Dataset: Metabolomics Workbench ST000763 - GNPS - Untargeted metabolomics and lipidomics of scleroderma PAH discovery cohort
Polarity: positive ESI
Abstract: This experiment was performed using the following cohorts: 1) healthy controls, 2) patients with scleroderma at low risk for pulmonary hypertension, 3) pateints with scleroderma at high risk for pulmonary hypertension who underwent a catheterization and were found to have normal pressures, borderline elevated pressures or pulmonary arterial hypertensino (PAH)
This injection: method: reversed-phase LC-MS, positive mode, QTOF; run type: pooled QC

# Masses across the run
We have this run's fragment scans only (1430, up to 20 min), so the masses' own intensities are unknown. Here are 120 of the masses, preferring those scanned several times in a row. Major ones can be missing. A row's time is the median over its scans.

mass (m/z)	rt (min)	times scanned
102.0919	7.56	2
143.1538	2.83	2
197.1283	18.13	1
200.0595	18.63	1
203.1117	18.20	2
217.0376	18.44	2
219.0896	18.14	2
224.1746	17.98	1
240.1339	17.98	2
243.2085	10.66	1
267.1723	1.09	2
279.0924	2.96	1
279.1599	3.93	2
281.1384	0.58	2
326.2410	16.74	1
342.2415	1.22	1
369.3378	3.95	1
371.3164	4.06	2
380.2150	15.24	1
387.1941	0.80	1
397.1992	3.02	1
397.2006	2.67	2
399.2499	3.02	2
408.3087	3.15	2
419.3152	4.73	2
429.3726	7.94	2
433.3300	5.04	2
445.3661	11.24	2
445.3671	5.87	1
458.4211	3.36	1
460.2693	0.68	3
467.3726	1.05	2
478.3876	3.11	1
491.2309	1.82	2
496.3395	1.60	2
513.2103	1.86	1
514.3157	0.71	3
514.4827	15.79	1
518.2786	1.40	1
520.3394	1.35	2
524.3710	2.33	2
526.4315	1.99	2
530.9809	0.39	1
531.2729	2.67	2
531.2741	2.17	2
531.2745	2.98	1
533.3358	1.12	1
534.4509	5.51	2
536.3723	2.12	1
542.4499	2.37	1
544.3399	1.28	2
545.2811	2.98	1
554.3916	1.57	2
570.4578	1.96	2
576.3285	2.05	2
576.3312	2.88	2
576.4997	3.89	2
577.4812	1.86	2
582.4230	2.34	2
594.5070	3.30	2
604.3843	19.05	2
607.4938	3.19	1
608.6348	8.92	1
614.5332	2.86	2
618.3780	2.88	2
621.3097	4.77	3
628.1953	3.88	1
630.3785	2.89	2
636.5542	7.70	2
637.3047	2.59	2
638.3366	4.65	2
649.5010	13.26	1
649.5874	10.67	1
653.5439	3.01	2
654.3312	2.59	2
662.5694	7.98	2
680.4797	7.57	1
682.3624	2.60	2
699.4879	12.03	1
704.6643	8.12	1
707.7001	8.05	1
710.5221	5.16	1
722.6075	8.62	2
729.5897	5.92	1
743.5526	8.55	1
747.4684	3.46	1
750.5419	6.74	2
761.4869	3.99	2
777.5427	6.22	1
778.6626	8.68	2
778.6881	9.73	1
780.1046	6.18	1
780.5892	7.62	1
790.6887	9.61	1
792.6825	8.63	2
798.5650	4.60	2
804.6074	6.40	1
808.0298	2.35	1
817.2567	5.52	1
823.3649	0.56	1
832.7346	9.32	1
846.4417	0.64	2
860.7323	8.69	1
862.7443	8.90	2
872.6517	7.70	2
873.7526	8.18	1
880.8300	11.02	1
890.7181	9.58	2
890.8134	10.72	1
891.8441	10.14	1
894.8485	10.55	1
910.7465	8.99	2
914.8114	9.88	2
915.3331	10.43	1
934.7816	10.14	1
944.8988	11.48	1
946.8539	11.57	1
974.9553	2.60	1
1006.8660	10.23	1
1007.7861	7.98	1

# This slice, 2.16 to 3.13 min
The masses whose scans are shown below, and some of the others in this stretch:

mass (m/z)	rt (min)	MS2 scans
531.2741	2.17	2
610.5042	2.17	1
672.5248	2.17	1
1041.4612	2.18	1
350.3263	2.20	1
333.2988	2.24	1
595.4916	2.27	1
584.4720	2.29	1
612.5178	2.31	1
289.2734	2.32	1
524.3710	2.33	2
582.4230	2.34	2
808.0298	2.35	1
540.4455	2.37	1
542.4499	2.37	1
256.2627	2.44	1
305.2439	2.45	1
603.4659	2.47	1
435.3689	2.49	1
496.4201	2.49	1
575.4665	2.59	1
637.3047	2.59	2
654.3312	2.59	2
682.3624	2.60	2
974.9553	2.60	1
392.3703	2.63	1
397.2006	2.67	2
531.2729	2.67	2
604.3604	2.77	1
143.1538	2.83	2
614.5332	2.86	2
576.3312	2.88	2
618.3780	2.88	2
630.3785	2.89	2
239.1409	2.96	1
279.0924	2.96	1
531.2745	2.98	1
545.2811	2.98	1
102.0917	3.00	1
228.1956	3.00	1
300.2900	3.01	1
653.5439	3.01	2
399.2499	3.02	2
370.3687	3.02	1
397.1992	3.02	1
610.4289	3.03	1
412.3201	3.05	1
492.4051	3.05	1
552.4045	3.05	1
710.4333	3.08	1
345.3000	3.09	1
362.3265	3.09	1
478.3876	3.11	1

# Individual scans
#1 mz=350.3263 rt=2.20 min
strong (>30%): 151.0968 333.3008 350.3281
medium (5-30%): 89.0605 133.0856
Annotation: [M+NH4]+ of C19H40O4; a weak lead is 2-[2-(2-tridecoxyethoxy)ethoxy]ethanol, CCCCCCCCCCCCCOCCOCCOCCO or something close to it.
Annotated peaks: 350.3281 = C19H44NO4+ (precursor) | 333.3008 = C19H41O4+ loss of NH3 | 151.0968 = C6H15O4+ loss of C13H29N

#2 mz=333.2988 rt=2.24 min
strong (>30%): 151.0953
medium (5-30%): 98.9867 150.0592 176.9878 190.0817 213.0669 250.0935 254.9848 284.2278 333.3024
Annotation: Elutes with scan 1, and the two masses fit one molecule, C19H40O4, as [M+NH4]+ there and [M+H]+ here. So this ion is probably C19H41O4+.

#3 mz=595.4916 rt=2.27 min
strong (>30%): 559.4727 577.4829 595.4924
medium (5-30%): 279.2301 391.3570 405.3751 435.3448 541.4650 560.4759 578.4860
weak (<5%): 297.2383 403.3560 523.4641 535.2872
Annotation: Ion C36H67O6+, likely [M+H]+ of C36H66O6; structure open.
Annotated peaks: 595.4924 = C36H67O6+ (precursor) | 577.4829 = C36H65O5+ loss of H2O | 559.4727 = C36H63O4+ loss of 2 H2O | 541.4650 = C36H61O3+ loss of 3 H2O | 405.3751 = C27H49O2+ loss of C9H18O4 | 403.3560 = C27H47O2+ loss of C9H20O4 | 391.3570 = C26H47O2+

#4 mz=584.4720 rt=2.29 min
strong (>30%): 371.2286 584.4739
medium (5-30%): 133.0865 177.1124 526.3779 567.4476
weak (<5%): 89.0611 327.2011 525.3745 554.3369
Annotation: [M+NH4]+ of C30H62O9; a weak lead is CCCCCCCCCCCCCCOCCOCCOCCOCCOCCOCCOCCOCCO or something close to it.
Ranked candidates for C30H62O9 [M+NH4]+: CCCCCCCCCCCCCCOCCOCCOCCOCCOCCOCCOCCOCCO 0.39 | CCCCCCCCCCCCC(C)OCCOCCOCCOCCOCCOCCOCCOCCO (in silico) 0.05 | something else 0.56
Annotated peaks: 584.4739 = C30H66NO9+ (precursor) | 567.4476 = C30H63O9+ loss of NH3 | 371.2286 = C16H35O9+ | 327.2011 = C14H31O8+ | 177.1124 = C8H17O4+ | 133.0865 = C6H13O3+

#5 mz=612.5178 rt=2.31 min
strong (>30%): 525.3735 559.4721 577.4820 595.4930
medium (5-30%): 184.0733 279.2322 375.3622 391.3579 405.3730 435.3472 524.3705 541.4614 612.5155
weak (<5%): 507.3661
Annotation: Comes out with scan 3, and the two masses fit one molecule, C36H66O6, as [M+H]+ there and [M+NH4]+ here. The ion is then C36H70NO6+.
Annotated peaks: 612.5155 = C36H70NO6+ (precursor) | 595.4930 = C36H67O6+ loss of NH3 | 577.4820 = C36H65O5+ loss of H2O + NH3 | 559.4721 = C36H63O4+ loss of 2 H2O + NH3 | 541.4614 = C36H61O3+ | 405.3730 = C27H49O2+ | 391.3579 = C26H47O2+ | 375.3622 = C26H47O+ | 279.2322 = C18H31O2+

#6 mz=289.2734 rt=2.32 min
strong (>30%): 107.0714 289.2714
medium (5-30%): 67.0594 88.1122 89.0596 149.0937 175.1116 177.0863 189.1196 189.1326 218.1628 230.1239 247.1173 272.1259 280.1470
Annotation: Best ion formula, uncertain: C17H37O3+.

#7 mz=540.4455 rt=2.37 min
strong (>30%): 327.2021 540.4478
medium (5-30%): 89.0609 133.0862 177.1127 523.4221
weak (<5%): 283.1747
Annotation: Ion C28H62NO8+, likely [M+NH4]+ of C28H58O8; structure open.
Ranked candidates for C28H58O8 [M+NH4]+: CCCCCCCCCCCCCCOCCOCCOCCOCCOCCOCCOCCO 0.26 | CCCCCCCCCCCCC(C)OCCOCCOCCOCCOCCOCCOCCO (in silico) 0.06 | something else 0.68
Annotated peaks: 540.4478 = C28H62NO8+ (precursor) | 523.4221 = C28H59O8+ loss of NH3 | 327.2021 = C14H31O8+ | 283.1747 = C12H27O7+

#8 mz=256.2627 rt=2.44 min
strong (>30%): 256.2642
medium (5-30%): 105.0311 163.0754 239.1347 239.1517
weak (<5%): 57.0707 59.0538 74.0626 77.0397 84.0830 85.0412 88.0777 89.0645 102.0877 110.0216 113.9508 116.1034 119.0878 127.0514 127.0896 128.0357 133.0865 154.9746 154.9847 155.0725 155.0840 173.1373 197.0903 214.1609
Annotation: Best ion formula, uncertain: C16H34NO+. The call may need more than this one scan.

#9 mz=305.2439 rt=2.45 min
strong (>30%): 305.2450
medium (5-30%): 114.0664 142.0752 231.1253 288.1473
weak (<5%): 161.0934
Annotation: Best ion formula, uncertain: C18H34NaO2+. Another ion of the same compound would help confirm this.

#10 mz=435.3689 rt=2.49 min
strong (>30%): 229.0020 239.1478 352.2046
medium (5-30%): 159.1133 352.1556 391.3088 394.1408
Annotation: Best ion formula, uncertain: C24H51O6+. A better scan would help confirm this.

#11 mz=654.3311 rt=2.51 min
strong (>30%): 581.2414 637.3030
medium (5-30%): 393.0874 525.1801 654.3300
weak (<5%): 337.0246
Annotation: [M+NH4]+ of C33H50O8P2; best candidate, uncertain: CC(C)(C)c1ccc(OP2(=O)OCC3(CO2)COP(=O)(Oc2ccc(C(C)(C)C)cc2C(C)(C)C)OC3)c(C(C)(C)C)c1.
Ranked candidates for C33H50O8P2 [M+NH4]+: CC(C)(C)c1ccc(OP2(=O)OCC3(CO2)COP(=O)(Oc2ccc(C(C)(C)C)cc2C(C)(C)C)OC3)c(C(C)(C)C)c1 0.63 | something else 0.37
Annotated peaks: 654.3300 = C33H54NO8P2+ (precursor) | 637.3030 = C33H51O8P2+ loss of NH3 | 581.2414 = C29H43O8P2+ loss of C4H11N | 525.1801 = C25H35O8P2+ loss of C8H19N | 393.0874 = C15H23O8P2+ | 337.0246 = C11H15O8P2+

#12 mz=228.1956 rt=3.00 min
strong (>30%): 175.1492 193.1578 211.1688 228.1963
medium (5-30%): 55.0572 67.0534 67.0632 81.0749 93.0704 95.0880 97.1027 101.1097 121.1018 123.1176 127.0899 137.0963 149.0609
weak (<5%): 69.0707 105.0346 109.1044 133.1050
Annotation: The ion is C13H26NO2+. A better scan would help confirm this.

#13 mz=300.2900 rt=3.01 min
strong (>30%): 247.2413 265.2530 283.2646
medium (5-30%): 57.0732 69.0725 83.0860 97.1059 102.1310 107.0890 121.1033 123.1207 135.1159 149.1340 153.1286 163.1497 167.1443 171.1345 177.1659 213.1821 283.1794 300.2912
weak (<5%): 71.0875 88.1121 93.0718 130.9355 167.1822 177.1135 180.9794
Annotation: Best ion formula, uncertain: C18H38NO2+. Another ion of the same compound would help confirm this.
Annotated peaks: 300.2912 = C18H38NO2+ (precursor) | 283.2646 = C18H35O2+ loss of NH3 | 265.2530 = C18H33O+ loss of H2O + NH3 | 247.2413 = C18H31+ loss of 2 H2O + NH3 | 163.1497 = C12H19+ | 153.1286 = C10H17O+ | 149.1340 = C11H17+ | 83.0860 = C6H11+

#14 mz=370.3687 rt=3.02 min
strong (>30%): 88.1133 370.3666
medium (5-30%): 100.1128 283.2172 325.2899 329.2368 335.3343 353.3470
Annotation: The ion is C23H48NO2+. A better scan would help confirm this.
Annotated peaks: 370.3666 = C23H48NO2+ (precursor) | 100.1128 = C6H14N+ | 88.1133 = C5H14N+

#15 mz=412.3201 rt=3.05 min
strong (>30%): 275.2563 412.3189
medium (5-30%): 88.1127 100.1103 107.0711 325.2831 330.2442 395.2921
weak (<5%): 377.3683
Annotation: Small ions: 107.0711 C4H11O3+, 88.1127 C5H14N+.

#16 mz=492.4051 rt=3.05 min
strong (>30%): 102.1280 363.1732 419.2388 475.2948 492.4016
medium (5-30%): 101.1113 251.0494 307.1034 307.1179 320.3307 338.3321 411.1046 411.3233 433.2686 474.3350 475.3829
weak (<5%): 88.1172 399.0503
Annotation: Best ion formula, uncertain: C30H54NO4+. The call may need more than this one scan.

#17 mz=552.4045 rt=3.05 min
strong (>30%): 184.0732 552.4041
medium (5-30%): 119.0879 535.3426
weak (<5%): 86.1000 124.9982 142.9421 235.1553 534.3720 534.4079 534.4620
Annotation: Best ion formula, uncertain: C28H59NO7P+. A better scan would help confirm this.
Annotated peaks: 552.4041 = C28H59NO7P+ (precursor) | 184.0732 = C5H15NO4P+

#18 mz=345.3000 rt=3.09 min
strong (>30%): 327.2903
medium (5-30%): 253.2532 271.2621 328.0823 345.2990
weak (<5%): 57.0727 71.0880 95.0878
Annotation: Ion C20H41O4+, likely [M+H]+ of C20H40O4; structure open. A better scan would help confirm this.
Annotated peaks: 345.2990 = C20H41O4+ (precursor) | 327.2903 = C20H39O3+ loss of H2O | 253.2532 = C17H33O+ loss of C3H8O3

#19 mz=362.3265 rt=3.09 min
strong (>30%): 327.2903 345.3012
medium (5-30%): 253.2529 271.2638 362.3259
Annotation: Elutes with scan 18, and together they fit one molecule, C20H40O4, as [M+H]+ there and [M+NH4]+ here. Likely the lipid MG 17:0 (C20H40O4, [M+NH4]+).
Annotated peaks: 362.3259 = C20H44NO4+ (precursor) | 345.3012 = C20H41O4+ loss of NH3 | 327.2903 = C20H39O3+ loss of H2O + NH3 | 271.2638 = C17H35O2+ loss of C3H9NO2 | 253.2529 = C17H33O+

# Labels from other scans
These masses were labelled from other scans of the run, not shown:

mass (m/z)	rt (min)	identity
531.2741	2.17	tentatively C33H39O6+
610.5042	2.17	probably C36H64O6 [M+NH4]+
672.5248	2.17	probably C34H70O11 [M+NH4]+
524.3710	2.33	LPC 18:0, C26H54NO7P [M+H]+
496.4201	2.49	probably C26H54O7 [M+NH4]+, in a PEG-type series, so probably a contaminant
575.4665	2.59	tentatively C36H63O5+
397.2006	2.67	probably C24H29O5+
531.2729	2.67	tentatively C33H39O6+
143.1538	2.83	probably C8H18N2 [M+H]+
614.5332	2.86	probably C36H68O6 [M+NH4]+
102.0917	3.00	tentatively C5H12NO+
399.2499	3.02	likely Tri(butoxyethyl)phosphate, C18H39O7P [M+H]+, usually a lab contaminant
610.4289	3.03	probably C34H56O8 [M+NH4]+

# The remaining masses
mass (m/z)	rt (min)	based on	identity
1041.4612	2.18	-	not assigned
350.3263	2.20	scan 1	tentatively 2-[2-(2-tridecoxyethoxy)ethoxy]ethanol or an isomer, C19H40O4 [M+NH4]+, usually a lab contaminant
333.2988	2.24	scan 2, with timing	probably [M+H]+ of the molecule that gives 350.3263 (tentatively 2-[2-(2-tridecoxyethoxy)ethoxy]ethanol or an isomer), usually a lab contaminant
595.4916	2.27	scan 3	probably C36H66O6 [M+H]+
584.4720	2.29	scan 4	tentatively CCCCCCCCCCCCCCOCCOCCOCCOCCOCCOCCOCCOCCO or an isomer, C30H62O9 [M+NH4]+, usually a lab contaminant
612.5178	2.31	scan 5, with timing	probably [M+NH4]+ of the molecule that gives 595.4916 (C36H66O6)
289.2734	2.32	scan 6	tentatively C17H37O3+
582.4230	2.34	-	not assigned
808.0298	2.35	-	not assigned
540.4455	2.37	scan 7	probably C28H58O8 [M+NH4]+, in a PEG-type series, so probably a contaminant
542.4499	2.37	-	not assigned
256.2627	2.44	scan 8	tentatively C16H34NO+
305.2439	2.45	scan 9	tentatively C18H34NaO2+
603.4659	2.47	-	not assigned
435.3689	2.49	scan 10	tentatively C24H51O6+
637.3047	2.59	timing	probably [M+H]+ of the molecule that gives 654.3312 (C33H50O8P2), usually a lab contaminant
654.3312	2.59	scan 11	tentatively CC(C)(C)c1ccc(OP2(=O)OCC3(CO2)COP(=O)(Oc2ccc(C(C)(C)C)cc2C(C)(C)C)OC3)c(C(C)(C)C)c1, C33H50O8P2 [M+NH4]+, usually a lab contaminant
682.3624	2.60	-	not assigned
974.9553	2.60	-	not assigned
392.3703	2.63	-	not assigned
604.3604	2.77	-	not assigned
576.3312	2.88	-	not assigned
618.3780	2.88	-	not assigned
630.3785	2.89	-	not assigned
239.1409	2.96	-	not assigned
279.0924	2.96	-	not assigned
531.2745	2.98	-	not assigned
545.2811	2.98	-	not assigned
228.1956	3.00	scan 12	probably C13H26NO2+
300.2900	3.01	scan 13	tentatively C18H38NO2+
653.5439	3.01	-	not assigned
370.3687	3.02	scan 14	probably C23H48NO2+
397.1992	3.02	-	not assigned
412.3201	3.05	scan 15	not assigned
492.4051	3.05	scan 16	tentatively C30H54NO4+
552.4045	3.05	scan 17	tentatively C28H59NO7P+
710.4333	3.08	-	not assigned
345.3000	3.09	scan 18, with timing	probably [M+H]+ of the molecule that gives 362.3265 (likely MG 17:0)
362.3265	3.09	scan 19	likely MG 17:0, C20H40O4 [M+NH4]+
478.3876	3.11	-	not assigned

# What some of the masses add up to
- At 2.20 min, 2 masses probably come from one molecule, tentatively 2-[2-(2-tridecoxyethoxy)ethoxy]ethanol or an isomer (C19H40O4), usually a lab contaminant: 350.3263 [M+NH4]+ and 333.2988 [M+H]+.
- At 2.27 min, 2 masses probably come from one molecule, C36H66O6: 595.4916 [M+H]+ and 612.5178 [M+NH4]+.
- At 2.59 min, 2 masses probably come from one molecule, tentatively CC(C)(C)c1ccc(OP2(=O)OCC3(CO2)COP(=O)(Oc2ccc(C(C)(C)C)cc2C(C)(C)C)OC3)c(C(C)(C)C)c1 (C33H50O8P2), usually a lab contaminant: 654.3312 [M+NH4]+ and 637.3047 [M+H]+.
- At 3.09 min, 2 masses probably come from one molecule, likely MG 17:0 (C20H40O4): 362.3265 [M+NH4]+ and 345.3000 [M+H]+.